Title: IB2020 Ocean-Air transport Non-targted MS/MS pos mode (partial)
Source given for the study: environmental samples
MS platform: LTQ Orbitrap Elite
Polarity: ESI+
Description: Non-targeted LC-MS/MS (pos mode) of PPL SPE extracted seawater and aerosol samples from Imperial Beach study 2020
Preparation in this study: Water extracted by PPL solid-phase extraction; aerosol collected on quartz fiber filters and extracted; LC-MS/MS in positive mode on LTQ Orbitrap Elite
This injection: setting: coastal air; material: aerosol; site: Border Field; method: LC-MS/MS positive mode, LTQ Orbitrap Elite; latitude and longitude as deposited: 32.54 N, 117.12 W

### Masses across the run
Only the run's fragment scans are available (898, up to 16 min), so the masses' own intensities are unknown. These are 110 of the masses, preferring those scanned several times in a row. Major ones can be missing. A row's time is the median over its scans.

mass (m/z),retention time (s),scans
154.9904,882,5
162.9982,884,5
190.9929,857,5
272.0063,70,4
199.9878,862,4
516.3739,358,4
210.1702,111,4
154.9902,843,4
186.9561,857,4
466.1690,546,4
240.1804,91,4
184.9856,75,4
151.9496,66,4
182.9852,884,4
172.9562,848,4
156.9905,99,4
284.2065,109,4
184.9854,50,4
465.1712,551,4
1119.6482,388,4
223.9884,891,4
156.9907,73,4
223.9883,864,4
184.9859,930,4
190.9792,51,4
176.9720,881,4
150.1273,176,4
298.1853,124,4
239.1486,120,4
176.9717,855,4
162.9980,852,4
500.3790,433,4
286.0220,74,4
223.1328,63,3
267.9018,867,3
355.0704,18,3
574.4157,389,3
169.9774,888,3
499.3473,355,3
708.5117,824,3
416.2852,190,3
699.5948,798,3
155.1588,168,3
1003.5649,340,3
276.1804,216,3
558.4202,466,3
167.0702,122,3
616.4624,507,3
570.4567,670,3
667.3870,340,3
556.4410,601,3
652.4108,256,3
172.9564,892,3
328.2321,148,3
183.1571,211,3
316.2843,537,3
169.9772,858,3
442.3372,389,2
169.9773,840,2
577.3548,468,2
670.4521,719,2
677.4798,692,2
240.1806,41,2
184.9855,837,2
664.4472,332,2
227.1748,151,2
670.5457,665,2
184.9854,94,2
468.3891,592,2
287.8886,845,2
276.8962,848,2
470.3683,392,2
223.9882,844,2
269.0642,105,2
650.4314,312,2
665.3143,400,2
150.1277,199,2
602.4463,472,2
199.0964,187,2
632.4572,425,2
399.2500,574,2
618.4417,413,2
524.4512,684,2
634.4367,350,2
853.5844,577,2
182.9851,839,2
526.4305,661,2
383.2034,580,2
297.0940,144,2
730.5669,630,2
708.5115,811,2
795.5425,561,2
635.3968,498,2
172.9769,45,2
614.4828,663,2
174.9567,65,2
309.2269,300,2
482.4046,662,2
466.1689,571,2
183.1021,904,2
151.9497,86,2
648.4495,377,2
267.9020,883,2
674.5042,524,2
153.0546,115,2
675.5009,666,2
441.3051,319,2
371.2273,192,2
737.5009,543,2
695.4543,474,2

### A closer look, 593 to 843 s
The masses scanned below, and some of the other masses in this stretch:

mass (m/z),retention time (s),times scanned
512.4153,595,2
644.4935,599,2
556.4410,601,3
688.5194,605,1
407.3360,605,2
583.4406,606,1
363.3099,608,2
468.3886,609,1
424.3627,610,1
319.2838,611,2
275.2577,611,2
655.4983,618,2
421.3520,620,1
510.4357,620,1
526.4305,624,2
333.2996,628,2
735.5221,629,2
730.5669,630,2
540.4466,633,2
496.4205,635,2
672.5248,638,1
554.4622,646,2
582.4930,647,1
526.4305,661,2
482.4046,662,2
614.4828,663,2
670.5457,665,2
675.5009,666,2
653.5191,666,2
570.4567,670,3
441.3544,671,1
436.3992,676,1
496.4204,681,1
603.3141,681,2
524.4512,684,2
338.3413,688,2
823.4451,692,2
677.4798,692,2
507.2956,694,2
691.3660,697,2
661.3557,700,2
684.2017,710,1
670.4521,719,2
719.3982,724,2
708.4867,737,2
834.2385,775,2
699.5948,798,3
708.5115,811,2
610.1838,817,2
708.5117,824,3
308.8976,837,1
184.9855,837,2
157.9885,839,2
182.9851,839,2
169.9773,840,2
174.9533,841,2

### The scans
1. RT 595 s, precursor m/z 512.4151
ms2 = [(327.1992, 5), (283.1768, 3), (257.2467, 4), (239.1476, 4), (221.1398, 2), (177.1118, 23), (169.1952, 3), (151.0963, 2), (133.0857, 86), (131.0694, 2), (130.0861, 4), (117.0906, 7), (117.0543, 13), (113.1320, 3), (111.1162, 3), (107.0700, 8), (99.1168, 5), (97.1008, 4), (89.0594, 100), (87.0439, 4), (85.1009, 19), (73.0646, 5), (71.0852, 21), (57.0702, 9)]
[M+NH4]+ of C26H54O8; a weak lead is Dodecylheptaglycol, CCCCCCCCCCCCOCCOCCOCCOCCOCCOCCOCCO or something close to it. Estimated probability 0.68. Likely class: Organooxygen compounds.
Peak assignments: 257.2467 C16H33O2+; 177.1118 C8H17O4+; 133.0857 C6H13O3+; 117.0906 C6H13O2+; 117.0543 C5H9O3+; 107.0700 C4H11O3+; 99.1168 C7H15+; 89.0594 C4H9O2+; 85.1009 C6H13+; 73.0646 C4H9O+; 71.0852 C5H11+; 57.0702 C4H9+

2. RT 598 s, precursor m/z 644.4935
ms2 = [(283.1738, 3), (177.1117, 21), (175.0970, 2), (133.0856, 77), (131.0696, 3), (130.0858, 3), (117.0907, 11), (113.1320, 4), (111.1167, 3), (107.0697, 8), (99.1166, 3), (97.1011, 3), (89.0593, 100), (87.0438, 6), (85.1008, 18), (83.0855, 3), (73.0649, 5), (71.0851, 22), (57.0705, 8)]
[M+NH4]+ of C32H66O11; a weak lead is CCCCCCCCCCCCOCCOCCOCCOCCOCCOCCOCCOCCOCCOCCO or something close to it. Estimated probability 0.52. Likely class: Organooxygen compounds.
Peak assignments: 177.1117 C8H17O4+; 133.0856 C6H13O3+; 117.0907 C6H13O2+; 107.0697 C4H11O3+; 89.0593 C4H9O2+; 87.0438 C4H7O2+; 85.1008 C6H13+; 73.0649 C4H9O+; 71.0851 C5H11+; 57.0705 C4H9+

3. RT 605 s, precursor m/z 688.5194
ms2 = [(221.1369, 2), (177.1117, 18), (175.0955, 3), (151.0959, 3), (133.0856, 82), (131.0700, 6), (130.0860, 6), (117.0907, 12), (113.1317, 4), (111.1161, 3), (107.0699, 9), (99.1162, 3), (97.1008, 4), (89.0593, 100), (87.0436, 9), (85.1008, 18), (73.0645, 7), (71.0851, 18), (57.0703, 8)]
[M+NH4]+ of C34H70O12; a weak lead is CCCCCCCCCCCCOCCOCCOCCOCCOCCOCCOCCOCCOCCOCCOCCO or something close to it. Estimated probability 0.55. Likely class: Organooxygen compounds.
Peak assignments: 177.1117 C8H17O4+; 133.0856 C6H13O3+; 131.0700 C6H11O3+; 117.0907 C6H13O2+; 107.0699 C4H11O3+; 89.0593 C4H9O2+; 87.0436 C4H7O2+; 85.1008 C6H13+; 73.0645 C4H9O+; 71.0851 C5H11+; 57.0703 C4H9+

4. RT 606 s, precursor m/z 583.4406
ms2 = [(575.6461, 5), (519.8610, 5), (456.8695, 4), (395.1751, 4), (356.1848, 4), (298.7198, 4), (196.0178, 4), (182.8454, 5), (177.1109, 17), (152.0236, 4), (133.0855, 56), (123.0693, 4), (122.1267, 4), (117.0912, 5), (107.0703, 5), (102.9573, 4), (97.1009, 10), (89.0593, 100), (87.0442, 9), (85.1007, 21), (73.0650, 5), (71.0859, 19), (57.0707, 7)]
Likely Polidocanol, CCCCCCCCCCCCOCCOCCOCCOCCOCCOCCOCCOCCOCCO or a close isomer (C30H62O10, [M+H]+). Estimated probability 0.84. Likely class: Organooxygen compounds.
Peak assignments: 177.1109 C8H17O4+; 133.0855 C6H13O3+; 117.0912 C6H13O2+; 107.0703 C4H11O3+; 97.1009 C7H13+; 89.0593 C4H9O2+; 87.0442 C4H7O2+; 85.1007 C6H13+; 73.0650 C4H9O+; 71.0859 C5H11+; 57.0707 C4H9+

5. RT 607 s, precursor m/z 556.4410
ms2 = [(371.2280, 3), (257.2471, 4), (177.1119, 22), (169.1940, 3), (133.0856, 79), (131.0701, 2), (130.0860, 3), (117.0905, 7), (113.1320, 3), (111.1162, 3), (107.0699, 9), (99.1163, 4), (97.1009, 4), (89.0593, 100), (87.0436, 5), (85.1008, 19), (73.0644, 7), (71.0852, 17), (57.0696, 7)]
[M+NH4]+ of C28H58O9; a weak lead is Octaethylene glycol monododecyl ether, CCCCCCCCCCCCOCCOCCOCCOCCOCCOCCOCCOCCO or something close to it. Estimated probability 0.57. Likely class: Organooxygen compounds.
Peak assignments: 177.1119 C8H17O4+; 133.0856 C6H13O3+; 117.0905 C6H13O2+; 107.0699 C4H11O3+; 89.0593 C4H9O2+; 87.0436 C4H7O2+; 85.1008 C6H13+; 73.0644 C4H9O+; 71.0852 C5H11+; 57.0696 C4H9+

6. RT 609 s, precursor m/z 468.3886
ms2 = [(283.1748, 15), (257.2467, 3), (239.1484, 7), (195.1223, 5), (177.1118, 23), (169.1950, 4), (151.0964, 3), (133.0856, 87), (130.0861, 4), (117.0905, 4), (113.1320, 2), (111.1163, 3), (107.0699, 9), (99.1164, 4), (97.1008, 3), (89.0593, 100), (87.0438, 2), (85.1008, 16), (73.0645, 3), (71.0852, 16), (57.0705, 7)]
Likely formula C24H50O7 ([M+NH4]+, ion C24H54NO7+). Estimated probability 0.82. Likely class: Organooxygen compounds.
Peak assignments: 283.1748 C12H27O7+; 239.1484 C10H23O6+; 195.1223 C8H19O5+; 107.0699 C4H11O3+; 85.1008 C6H13+; 71.0852 C5H11+; 57.0705 C4H9+
Chance of each structure for C24H50O7 [M+NH4]+: 0.38 Hexaethylene glycol monododecyl ether, CCCCCCCCCCCCOCCOCCOCCOCCOCCOCCO; 0.05 CCCCCCCCCCC(C)OCCOCCOCCOCCOCCOCCO (in silico); 0.57 none of these

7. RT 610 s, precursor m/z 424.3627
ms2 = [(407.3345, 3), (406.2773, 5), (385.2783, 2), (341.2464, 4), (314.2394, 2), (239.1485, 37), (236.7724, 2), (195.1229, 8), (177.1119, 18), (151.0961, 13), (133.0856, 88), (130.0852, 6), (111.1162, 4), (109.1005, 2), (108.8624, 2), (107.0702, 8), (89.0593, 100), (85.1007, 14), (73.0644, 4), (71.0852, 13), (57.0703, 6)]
Likely Laureth-5, CCCCCCCCCCCCOCCOCCOCCOCCOCCO or a close isomer (C22H46O6, [M+NH4]+). Estimated probability 0.75. Likely class: Organooxygen compounds.
Peak assignments: 239.1485 C10H23O6+; 195.1229 C8H19O5+; 151.0961 C6H15O4+; 107.0702 C4H11O3+; 85.1007 C6H13+; 71.0852 C5H11+; 57.0703 C4H9+
Chance of each structure for C22H46O6 [M+NH4]+: 0.24 Laureth-5, CCCCCCCCCCCCOCCOCCOCCOCCOCCO; 0.17 CCCCCCCCCCC(C)OCCOCCOCCOCCOCCO; 0.09 CCCCCCCCCC(CC)OCCOCCOCCOCCOCCO; 0.04 CCCCCCCC(CCCC)OCCOCCOCCOCCOCCO; 0.46 none of these

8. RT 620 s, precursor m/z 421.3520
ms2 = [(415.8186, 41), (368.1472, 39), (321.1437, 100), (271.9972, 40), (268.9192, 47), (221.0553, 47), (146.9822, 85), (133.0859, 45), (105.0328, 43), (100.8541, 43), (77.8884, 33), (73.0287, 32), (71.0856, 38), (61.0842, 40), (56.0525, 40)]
Ion formula C23H49O6+; adduct and structure open. This scan alone may not settle the call.

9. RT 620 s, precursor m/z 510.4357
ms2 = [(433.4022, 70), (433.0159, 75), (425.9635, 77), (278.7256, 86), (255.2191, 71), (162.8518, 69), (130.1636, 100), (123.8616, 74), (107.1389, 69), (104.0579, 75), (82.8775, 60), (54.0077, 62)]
Ion formula C27H60NO7+; adduct and structure open. This scan alone may not settle the call.

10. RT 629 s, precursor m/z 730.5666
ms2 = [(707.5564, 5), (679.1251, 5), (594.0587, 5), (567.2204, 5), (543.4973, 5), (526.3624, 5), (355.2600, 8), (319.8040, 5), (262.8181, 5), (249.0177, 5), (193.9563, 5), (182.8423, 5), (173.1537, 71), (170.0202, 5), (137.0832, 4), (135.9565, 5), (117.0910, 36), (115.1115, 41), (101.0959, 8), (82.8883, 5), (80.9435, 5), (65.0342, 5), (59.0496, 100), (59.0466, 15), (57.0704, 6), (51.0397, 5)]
Likely formula C37H76O12 ([M+NH4]+, ion C37H80NO12+). Estimated probability 0.81. Likely class: Organooxygen compounds.
Peak assignments: 173.1537 C10H21O2+; 117.0910 C6H13O2+; 115.1115 C7H15O+; 101.0959 C6H13O+; 59.0496 C3H7O+; 57.0704 C4H9+
Chance of each structure for C37H76O12 [M+NH4]+: 0.34 CCCCOCC(C)OCC(C)OCC(C)OCC(C)OCC(C)OCC(C)OCC(C)OCC(C)OCC(C)OCC(C)OCC(C)O; 0.23 CCCCOC(C)COC(C)COC(C)COC(C)COC(C)COC(C)COC(C)COC(C)COC(C)COC(C)COC(C)CO; 0.04 CCCCOCCCOCCCOCCCOCCCOCCCOCCCOCCCOCCCOCCCOCCCOCCCO; 0.39 none of these

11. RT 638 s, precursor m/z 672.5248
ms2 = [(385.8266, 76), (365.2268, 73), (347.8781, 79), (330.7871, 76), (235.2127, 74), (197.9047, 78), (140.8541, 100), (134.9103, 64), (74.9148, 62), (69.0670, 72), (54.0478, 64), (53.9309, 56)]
Likely inorganic or metal-containing ion. Estimated probability 0.65.

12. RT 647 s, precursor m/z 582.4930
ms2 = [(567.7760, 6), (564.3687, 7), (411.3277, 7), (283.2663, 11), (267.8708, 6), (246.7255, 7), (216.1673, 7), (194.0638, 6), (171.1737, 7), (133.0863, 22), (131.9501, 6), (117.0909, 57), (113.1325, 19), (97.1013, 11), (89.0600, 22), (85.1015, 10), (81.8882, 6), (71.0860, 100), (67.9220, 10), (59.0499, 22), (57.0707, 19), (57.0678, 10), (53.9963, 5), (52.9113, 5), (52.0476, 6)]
[M+NH4]+ of C31H64O8; a weak lead is CCCCCCCCCCCCOCC(C)OCC(C)OCC(C)OCC(C)OCC(C)OCCOCCO or something close to it. Estimated probability 0.51. Likely class: Organooxygen compounds.
Peak assignments: 171.1737 C11H23O+; 117.0909 C6H13O2+; 113.1325 C8H17+; 97.1013 C7H13+; 85.1015 C6H13+; 71.0860 C5H11+; 59.0499 C3H7O+; 57.0707 C4H9+

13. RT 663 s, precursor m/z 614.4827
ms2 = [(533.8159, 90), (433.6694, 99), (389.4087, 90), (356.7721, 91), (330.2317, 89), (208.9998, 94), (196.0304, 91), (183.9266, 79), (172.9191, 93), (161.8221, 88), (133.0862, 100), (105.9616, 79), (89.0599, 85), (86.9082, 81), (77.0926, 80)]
Ion formula probably C31H68NO10+. This scan alone may not settle the call.

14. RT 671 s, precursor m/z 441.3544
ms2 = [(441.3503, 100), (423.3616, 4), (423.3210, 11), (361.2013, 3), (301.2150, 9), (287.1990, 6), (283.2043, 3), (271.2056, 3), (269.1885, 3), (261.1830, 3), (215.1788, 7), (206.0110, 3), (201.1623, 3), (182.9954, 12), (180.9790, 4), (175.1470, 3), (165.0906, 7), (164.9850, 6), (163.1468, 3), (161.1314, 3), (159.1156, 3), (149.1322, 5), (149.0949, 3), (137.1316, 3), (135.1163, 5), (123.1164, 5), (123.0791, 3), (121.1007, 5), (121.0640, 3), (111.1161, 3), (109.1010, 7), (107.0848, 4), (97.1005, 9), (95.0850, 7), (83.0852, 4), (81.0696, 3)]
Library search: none. Formula: undetermined. Fragments with one fitting formula: 165.0906 C10H13O2+, 149.1322 C11H17+, 135.1163 C10H15+, 123.1164 C9H15+, 121.1007 C9H13+, 109.1010 C8H13+, 107.0848 C8H11+, 97.1005 C7H13+, 95.0850 C7H11+, 83.0852 C6H11+, 81.0696 C6H9+.

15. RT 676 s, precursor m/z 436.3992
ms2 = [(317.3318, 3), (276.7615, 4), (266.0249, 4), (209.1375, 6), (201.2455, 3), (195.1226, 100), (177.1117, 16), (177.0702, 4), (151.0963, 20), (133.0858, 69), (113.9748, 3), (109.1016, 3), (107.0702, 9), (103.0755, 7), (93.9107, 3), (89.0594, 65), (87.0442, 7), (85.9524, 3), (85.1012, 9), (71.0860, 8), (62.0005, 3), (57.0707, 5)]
[M+NH4]+ of C24H50O5; a weak lead is 2-[2-[2-(2-hexadecoxyethoxy)ethoxy]ethoxy]ethanol, CCCCCCCCCCCCCCCCOCCOCCOCCOCCO or something close to it. Estimated probability 0.50.
Peak assignments: 209.1375 C9H21O5+; 195.1226 C8H19O5+; 151.0963 C6H15O4+; 107.0702 C4H11O3+; 103.0755 C5H11O2+; 87.0442 C4H7O2+; 85.1012 C6H13+; 71.0860 C5H11+; 57.0707 C4H9+

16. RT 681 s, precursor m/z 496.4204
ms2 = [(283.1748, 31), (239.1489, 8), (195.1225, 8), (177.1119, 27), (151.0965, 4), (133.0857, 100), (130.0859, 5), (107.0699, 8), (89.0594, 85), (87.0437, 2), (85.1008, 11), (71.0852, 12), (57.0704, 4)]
Likely formula C26H54O7 ([M+NH4]+, ion C26H58NO7+). Estimated probability 0.90. Likely class: Organooxygen compounds.
Peak assignments: 283.1748 C12H27O7+; 239.1489 C10H23O6+; 195.1225 C8H19O5+; 151.0965 C6H15O4+; 107.0699 C4H11O3+; 85.1008 C6H13+; 71.0852 C5H11+

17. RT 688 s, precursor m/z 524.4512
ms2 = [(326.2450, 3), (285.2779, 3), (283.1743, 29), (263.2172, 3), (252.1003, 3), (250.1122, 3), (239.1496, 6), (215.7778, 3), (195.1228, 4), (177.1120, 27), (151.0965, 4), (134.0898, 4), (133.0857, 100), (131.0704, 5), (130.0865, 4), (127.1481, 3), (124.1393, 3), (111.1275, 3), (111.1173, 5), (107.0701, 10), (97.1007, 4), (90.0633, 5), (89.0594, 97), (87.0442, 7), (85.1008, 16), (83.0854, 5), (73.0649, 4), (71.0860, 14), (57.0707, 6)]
[M+NH4]+ of C28H58O7; a weak lead is CCCCCCCCCCCCCCCCOCCOCCOCCOCCOCCOCCO or something close to it. Estimated probability 0.55. Likely class: Organooxygen compounds.
Peak assignments: 283.1743 C12H27O7+; 195.1228 C8H19O5+; 151.0965 C6H15O4+; 131.0704 C6H11O3+; 111.1173 C8H15+; 107.0701 C4H11O3+; 97.1007 C7H13+; 87.0442 C4H7O2+; 85.1008 C6H13+; 83.0854 C6H11+; 73.0649 C4H9O+; 71.0860 C5H11+; 57.0707 C4H9+

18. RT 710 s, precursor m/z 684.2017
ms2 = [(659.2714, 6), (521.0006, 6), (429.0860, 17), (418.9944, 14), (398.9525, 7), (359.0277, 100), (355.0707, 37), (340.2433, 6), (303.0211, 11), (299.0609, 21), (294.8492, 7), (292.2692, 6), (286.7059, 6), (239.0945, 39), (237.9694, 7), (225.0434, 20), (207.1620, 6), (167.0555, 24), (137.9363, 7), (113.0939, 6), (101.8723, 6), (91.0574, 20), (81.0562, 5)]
Likely siloxane background ion. Estimated probability 0.95.

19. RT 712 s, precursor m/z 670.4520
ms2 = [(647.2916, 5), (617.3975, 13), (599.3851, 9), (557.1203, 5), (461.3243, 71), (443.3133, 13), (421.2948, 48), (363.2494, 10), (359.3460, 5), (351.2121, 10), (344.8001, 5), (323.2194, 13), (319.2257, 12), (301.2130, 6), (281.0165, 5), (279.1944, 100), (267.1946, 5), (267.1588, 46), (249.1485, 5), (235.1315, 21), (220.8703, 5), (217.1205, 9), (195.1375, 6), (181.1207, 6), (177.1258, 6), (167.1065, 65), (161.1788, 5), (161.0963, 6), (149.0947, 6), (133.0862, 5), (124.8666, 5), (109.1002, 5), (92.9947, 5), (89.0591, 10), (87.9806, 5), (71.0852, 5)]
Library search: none. Formula: undetermined. Fragments with one fitting formula: 167.1065 C10H15O2+, 89.0591 C4H9O2+.

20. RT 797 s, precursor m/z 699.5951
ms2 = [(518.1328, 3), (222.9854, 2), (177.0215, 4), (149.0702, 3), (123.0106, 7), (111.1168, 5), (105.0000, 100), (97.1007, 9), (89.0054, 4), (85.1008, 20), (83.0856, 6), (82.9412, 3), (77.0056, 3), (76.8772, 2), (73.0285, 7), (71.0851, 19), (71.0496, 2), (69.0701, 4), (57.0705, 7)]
Likely formula C42H82O5S ([M+H]+, ion C42H83O5S+). Estimated probability 0.88.
Peak assignments: 177.0215 C6H9O4S+; 123.0106 C3H7O3S+; 111.1168 C8H15+; 105.0000 C3H5O2S+; 97.1007 C7H13+; 89.0054 C3H5OS+; 85.1008 C6H13+; 83.0856 C6H11+; 73.0285 C3H5O2+; 71.0851 C5H11+; 57.0705 C4H9+

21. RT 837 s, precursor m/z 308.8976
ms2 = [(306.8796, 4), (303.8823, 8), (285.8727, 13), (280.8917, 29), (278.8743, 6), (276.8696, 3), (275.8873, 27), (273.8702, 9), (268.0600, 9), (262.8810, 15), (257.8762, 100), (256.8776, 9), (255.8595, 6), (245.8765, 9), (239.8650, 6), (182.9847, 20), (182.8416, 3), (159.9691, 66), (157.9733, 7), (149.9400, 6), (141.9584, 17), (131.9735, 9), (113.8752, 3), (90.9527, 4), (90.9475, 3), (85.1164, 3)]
Likely inorganic or metal-containing ion. Estimated probability 0.80.

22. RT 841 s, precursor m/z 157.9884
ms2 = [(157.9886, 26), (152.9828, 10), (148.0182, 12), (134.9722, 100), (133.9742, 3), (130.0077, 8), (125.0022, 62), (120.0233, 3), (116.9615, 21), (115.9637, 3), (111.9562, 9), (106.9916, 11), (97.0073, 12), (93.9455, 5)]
Likely inorganic or metal-containing ion. Estimated probability 0.80.

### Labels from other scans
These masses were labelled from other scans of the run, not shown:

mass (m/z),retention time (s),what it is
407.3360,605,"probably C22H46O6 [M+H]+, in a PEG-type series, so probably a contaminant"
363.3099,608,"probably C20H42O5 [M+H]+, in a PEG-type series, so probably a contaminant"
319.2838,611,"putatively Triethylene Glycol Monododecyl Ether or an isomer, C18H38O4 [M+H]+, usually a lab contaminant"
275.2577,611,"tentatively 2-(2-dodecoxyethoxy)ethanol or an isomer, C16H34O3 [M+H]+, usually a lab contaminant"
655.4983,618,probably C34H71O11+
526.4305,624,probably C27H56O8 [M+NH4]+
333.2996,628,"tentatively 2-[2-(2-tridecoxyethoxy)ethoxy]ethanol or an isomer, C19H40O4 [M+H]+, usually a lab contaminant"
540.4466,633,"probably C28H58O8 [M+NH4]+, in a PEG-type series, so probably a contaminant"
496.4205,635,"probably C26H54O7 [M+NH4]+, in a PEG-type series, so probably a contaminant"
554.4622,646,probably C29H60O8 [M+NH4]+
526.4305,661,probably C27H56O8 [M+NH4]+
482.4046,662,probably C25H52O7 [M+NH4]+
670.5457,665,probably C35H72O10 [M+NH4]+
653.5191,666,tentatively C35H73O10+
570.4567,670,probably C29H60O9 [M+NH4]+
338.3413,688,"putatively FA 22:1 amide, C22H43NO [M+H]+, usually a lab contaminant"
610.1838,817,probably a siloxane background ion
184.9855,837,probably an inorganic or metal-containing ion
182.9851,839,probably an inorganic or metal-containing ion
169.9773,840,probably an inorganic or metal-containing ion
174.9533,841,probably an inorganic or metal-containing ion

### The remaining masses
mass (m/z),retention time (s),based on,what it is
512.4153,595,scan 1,"tentatively Dodecylheptaglycol or an isomer, C26H54O8 [M+NH4]+, usually a lab contaminant"
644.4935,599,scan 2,"tentatively CCCCCCCCCCCCOCCOCCOCCOCCOCCOCCOCCOCCOCCOCCO or an isomer, C32H66O11 [M+NH4]+, usually a lab contaminant"
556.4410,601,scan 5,"tentatively Octaethylene glycol monododecyl ether or an isomer, C28H58O9 [M+NH4]+, usually a lab contaminant"
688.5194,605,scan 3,"tentatively CCCCCCCCCCCCOCCOCCOCCOCCOCCOCCOCCOCCOCCOCCOCCO or an isomer, C34H70O12 [M+NH4]+, usually a lab contaminant"
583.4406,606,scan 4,"likely Polidocanol or an isomer, C30H62O10 [M+H]+, usually a lab contaminant"
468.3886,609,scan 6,"probably C24H50O7 [M+NH4]+, in a PEG-type series, so probably a contaminant"
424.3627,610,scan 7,"likely Laureth-5 or an isomer, C22H46O6 [M+NH4]+, usually a lab contaminant"
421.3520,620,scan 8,probably C23H49O6+
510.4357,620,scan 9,probably C27H60NO7+
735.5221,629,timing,probably [M+Na]+ of the molecule that gives 730.5669 (C37H76O12)
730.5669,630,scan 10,probably C37H76O12 [M+NH4]+
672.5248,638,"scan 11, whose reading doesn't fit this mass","likely an ethoxylated polymer, one of a series with steps of C2H4O"
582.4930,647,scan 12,"tentatively CCCCCCCCCCCCOCC(C)OCC(C)OCC(C)OCC(C)OCC(C)OCCOCCO or an isomer, C31H64O8 [M+NH4]+, usually a lab contaminant"
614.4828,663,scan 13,tentatively C31H68NO10+
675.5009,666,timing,probably [M+Na]+ of the molecule that gives 670.5457 (C35H72O10)
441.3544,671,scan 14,not assigned
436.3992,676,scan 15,"tentatively 2-[2-[2-(2-hexadecoxyethoxy)ethoxy]ethoxy]ethanol or an isomer, C24H50O5 [M+NH4]+, usually a lab contaminant"
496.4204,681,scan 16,probably C26H54O7 [M+NH4]+
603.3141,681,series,"likely an ethoxylated polymer, one of a series with steps of C2H4O"
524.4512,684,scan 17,"tentatively CCCCCCCCCCCCCCCCOCCOCCOCCOCCOCCOCCO or an isomer, C28H58O7 [M+NH4]+, usually a lab contaminant"
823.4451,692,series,"likely an ethoxylated polymer, one of a series with steps of C2H4O"
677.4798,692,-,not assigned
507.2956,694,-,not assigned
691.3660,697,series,"likely an ethoxylated polymer, one of a series with steps of C2H4O"
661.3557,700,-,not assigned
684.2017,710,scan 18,probably a siloxane background ion
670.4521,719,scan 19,not assigned
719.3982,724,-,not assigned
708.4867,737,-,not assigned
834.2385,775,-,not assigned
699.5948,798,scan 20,probably C42H82O5S [M+H]+
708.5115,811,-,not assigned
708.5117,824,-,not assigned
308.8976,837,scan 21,probably an inorganic or metal-containing ion
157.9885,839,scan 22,probably an inorganic or metal-containing ion

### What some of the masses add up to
- At 630 s, 2 masses probably come from one molecule, C37H76O12: 730.5669 [M+NH4]+ and 735.5221 [M+Na]+.
- At 665 s, 2 masses probably come from one molecule, C35H72O10: 670.5457 [M+NH4]+ and 675.5009 [M+Na]+.